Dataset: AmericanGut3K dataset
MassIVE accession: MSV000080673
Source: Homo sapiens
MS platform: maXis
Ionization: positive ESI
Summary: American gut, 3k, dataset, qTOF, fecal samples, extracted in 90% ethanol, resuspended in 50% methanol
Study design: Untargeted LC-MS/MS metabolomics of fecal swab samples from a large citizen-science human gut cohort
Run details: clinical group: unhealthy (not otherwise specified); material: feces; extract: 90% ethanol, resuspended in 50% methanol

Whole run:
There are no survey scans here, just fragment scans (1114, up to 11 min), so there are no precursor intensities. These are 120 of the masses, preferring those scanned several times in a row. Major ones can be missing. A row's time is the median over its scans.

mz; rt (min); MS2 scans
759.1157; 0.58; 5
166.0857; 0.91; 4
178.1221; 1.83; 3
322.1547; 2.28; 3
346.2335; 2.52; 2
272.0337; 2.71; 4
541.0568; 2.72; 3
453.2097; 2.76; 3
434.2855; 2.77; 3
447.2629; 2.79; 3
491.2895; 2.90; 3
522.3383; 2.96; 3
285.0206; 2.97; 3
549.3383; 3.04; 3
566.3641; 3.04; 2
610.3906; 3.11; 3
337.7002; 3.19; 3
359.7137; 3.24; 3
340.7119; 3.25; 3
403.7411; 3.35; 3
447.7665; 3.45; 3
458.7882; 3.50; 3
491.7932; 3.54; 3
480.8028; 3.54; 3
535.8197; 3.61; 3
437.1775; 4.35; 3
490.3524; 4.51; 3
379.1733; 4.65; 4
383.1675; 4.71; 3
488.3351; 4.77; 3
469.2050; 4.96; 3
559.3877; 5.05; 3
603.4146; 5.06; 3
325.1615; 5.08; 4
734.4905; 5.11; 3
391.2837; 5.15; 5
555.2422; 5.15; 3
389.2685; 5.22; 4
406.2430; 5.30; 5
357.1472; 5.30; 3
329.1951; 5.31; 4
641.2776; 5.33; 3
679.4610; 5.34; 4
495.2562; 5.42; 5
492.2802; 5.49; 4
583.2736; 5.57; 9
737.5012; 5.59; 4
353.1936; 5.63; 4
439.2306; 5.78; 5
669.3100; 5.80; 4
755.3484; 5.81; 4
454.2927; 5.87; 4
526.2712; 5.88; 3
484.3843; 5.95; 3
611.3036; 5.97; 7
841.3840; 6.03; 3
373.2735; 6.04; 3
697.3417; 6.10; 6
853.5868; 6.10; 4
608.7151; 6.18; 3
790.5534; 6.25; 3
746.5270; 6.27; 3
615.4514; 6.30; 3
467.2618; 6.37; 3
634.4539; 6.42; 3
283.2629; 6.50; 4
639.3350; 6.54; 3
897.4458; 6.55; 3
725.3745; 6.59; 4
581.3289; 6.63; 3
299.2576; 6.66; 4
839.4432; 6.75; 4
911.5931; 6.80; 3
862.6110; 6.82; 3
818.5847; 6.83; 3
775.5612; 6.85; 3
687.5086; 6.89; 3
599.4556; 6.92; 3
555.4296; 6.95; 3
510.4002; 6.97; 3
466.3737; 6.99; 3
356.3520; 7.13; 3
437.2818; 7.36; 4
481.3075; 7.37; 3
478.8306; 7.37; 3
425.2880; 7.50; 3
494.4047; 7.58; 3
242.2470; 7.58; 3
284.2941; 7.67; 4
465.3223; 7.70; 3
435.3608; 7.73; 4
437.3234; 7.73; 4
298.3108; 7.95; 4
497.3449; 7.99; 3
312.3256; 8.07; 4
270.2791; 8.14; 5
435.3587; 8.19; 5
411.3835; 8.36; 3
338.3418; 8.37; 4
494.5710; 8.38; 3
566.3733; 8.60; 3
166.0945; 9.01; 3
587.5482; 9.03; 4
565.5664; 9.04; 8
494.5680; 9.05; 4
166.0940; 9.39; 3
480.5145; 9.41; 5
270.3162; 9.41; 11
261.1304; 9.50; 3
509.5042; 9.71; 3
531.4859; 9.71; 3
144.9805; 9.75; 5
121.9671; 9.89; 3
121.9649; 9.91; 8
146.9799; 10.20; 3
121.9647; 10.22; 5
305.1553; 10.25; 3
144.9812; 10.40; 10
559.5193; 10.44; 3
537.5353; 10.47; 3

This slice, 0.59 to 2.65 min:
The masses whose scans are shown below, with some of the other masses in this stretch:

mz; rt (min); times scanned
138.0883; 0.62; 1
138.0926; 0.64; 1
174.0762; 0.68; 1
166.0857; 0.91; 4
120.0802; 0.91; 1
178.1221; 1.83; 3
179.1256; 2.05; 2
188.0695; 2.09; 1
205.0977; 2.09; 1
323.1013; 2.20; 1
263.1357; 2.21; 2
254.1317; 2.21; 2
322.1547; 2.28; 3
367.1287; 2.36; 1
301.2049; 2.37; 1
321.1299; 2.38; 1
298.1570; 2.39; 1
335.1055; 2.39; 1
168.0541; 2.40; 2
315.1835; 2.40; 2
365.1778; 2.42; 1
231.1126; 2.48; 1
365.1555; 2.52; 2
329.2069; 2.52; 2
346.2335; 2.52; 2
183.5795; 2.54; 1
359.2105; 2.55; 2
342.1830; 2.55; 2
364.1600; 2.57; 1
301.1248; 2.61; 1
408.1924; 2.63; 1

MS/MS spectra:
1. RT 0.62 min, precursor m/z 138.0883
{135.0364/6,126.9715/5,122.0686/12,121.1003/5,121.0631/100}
Best ion formula, uncertain: C6H13NNaO+. Another ion of the same compound would help confirm this.
Fragment ions: 121.0631 = C6H10NaO+

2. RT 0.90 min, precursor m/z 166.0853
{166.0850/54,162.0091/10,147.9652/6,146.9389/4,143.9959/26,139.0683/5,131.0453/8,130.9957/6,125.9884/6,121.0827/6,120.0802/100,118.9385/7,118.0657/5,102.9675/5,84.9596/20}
Likely Phenylalanine, NC(Cc1ccccc1)C(=O)O (C9H11NO2, [M+H]+). A better scan would help confirm this.
Fragment ions: 166.0850 = C9H12NO2+ (precursor); 120.0802 = C8H10N+ phenylalanine immonium; 118.0657 = C8H8N+
Candidates for C9H11NO2 [M+H]+, with the chance of each: Phenylalanine, NC(Cc1ccccc1)C(=O)O: 86%; not listed: 14%

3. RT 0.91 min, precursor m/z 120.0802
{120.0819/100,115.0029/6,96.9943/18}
Best ion formula, uncertain: C8H10N+.

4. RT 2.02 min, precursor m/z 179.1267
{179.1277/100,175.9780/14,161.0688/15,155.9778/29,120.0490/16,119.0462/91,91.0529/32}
Best ion formula, uncertain: C11H16NO+. The selected precursor is its M+1 isotope peak.

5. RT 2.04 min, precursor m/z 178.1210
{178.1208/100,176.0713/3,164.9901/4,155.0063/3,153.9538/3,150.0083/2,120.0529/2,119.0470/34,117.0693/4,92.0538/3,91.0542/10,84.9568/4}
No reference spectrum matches. Formula: undetermined. Mass differences fit C3H9N to 119.0470. Fragments with one fitting formula: 117.0693 C9H9+, 91.0542 C7H7+. Commonly read as 91.0542 (benzyl or tropylium), though other structures fit.

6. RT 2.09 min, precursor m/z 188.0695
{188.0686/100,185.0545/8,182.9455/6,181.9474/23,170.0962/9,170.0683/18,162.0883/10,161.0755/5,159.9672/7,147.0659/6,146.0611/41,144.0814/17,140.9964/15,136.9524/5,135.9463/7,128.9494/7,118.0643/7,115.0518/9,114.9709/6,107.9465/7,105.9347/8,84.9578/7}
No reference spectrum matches. Formula: undetermined. Fragments with one fitting formula: 144.0814 C10H10N+, 118.0643 C8H8N+.

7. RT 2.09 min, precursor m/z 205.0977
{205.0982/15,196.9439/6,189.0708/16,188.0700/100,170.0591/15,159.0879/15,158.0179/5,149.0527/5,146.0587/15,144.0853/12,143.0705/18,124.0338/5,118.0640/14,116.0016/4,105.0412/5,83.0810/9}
Likely Tryptophan, NC(Cc1c[nH]c2ccccc12)C(=O)O (C11H12N2O2, [M+H]+). A better scan would help confirm this.
Fragment ions: 205.0982 = C11H13N2O2+ (precursor); 188.0700 = C11H10NO2+; 170.0591 = C11H8NO+; 146.0587 = C9H8NO+; 118.0640 = C8H8N+
Candidates for C11H12N2O2 [M+H]+, with the chance of each: Tryptophan, NC(Cc1c[nH]c2ccccc12)C(=O)O: 71%; not listed: 29%

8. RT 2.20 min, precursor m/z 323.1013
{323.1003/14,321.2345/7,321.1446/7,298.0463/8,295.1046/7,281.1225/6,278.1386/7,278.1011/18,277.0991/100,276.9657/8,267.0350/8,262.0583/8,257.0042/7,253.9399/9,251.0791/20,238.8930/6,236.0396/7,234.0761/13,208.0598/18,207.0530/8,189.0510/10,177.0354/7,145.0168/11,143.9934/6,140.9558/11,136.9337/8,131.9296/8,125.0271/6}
Best ion formula, uncertain: C18H15N2O4+. A better scan would help confirm this.

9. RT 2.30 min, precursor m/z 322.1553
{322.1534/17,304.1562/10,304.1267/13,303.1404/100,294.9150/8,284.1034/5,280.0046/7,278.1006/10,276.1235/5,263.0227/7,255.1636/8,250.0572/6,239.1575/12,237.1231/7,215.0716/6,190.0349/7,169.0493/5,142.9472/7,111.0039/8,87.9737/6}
Best ion formula, uncertain: C19H20N3O2+. A better scan would help confirm this.

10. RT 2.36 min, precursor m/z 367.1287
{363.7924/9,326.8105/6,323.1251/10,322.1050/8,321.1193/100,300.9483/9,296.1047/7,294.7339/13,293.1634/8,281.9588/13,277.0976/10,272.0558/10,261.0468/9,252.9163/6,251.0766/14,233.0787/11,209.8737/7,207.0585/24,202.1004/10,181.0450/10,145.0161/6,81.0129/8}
Best ion formula, uncertain: C20H19N2O5+. A better scan would help confirm this.

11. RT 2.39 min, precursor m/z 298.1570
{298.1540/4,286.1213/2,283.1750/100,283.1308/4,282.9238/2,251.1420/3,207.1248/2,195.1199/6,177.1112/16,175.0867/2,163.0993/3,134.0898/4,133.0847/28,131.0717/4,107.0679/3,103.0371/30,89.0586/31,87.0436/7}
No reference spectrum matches. Formula: undetermined. Fragments with one fitting formula: 89.0586 C4H9O2+, 87.0436 C4H7O2+. Commonly read as 89.0586 (polyethylene glycol unit), though other structures fit.

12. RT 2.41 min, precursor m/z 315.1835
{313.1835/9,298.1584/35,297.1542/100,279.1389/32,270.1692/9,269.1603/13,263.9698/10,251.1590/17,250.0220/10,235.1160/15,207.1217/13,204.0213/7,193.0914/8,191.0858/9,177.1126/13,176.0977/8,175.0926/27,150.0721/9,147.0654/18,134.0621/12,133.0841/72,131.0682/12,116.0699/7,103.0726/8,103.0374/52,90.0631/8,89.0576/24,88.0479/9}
Probably not a sample metabolite as such: magnesium adduct ion, MgC15H31O3S+.

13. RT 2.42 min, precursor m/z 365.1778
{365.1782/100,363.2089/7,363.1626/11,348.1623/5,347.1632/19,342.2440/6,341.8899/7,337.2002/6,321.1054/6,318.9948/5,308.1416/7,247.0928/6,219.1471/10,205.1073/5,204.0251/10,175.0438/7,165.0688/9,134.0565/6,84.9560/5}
Best ion formula, uncertain: C21H22FN4O+. A better scan would help confirm this.

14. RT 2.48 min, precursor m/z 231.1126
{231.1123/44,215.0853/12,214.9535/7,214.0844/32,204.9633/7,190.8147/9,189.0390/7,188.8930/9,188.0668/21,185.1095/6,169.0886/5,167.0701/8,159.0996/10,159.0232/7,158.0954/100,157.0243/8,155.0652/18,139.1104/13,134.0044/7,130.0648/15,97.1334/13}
Tentatively Tetrahydroharman-3-carboxylic acid, CC1NC(C(=O)O)Cc2c1[nH]c1ccccc21 (C13H14N2O2, [M+H]+).

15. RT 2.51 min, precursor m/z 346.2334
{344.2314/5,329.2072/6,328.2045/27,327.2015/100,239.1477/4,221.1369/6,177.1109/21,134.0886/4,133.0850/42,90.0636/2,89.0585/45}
Tentatively heptaethylene glycol, OCCOCCOCCOCCOCCOCCOCCO (C14H30O8, [M+NH4]+). The selected precursor is its M+2 isotope peak.

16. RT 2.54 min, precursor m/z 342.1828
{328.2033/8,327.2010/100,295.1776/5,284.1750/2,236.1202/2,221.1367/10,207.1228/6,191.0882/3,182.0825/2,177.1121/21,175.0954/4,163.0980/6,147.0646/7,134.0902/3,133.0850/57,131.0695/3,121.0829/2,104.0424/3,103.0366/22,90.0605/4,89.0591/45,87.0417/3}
Probably not a sample metabolite as such: magnesium adduct ion, MgC18H28N3S+.

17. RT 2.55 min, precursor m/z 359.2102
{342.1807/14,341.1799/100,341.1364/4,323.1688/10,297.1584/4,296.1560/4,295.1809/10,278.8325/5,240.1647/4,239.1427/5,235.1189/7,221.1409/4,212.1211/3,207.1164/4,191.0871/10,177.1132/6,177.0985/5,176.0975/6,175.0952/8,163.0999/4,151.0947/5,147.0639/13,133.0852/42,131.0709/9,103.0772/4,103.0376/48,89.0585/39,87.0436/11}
Probably not a sample metabolite as such: magnesium adduct ion, MgC17H35O4S+.

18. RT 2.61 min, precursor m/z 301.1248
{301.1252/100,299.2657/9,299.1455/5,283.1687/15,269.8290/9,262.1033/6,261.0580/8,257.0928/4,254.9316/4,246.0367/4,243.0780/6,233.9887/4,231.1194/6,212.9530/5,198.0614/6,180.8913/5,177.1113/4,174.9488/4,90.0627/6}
Best ion formula, uncertain: C12H22NaO7+. Another ion of the same compound would help confirm this.

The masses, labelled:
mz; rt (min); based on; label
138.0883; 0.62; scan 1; tentatively C6H13NNaO+
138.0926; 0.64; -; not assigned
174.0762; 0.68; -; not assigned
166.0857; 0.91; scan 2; likely Phenylalanine, C9H11NO2 [M+H]+
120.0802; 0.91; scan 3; tentatively C8H10N+
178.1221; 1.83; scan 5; not assigned
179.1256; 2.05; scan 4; perhaps an isotope peak of C11H16NO+
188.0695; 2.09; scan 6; not assigned
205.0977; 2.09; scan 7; likely Tryptophan, C11H12N2O2 [M+H]+
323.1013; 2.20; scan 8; tentatively C18H15N2O4+
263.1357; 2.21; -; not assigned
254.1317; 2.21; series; probably an ethoxylated polymer, in a series 44.026 Da apart in neutral mass
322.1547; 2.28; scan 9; tentatively C19H20N3O2+
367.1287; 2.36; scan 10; tentatively C20H19N2O5+
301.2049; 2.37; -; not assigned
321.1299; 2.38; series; probably an ethoxylated polymer, in a series 44.026 Da apart in neutral mass
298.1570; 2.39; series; probably an ethoxylated polymer, in a series 44.026 Da apart in neutral mass
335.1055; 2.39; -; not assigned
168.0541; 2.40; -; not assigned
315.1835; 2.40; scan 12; probably a magnesium adduct ion, in a PEG-type series, so probably a contaminant
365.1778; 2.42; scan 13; tentatively C21H22FN4O+
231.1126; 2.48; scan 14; tentatively Tetrahydroharman-3-carboxylic acid, C13H14N2O2 [M+H]+
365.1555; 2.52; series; probably an ethoxylated polymer, in a series 44.026 Da apart in neutral mass
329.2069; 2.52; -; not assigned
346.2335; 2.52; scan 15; perhaps an isotope peak of C14H34NO8+
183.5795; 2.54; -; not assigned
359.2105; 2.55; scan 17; probably a magnesium adduct ion, in a PEG-type series, so probably a contaminant
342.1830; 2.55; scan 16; probably a magnesium adduct ion, in a PEG-type series, so probably a contaminant
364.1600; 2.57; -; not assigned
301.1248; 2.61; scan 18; tentatively C12H22NaO7+
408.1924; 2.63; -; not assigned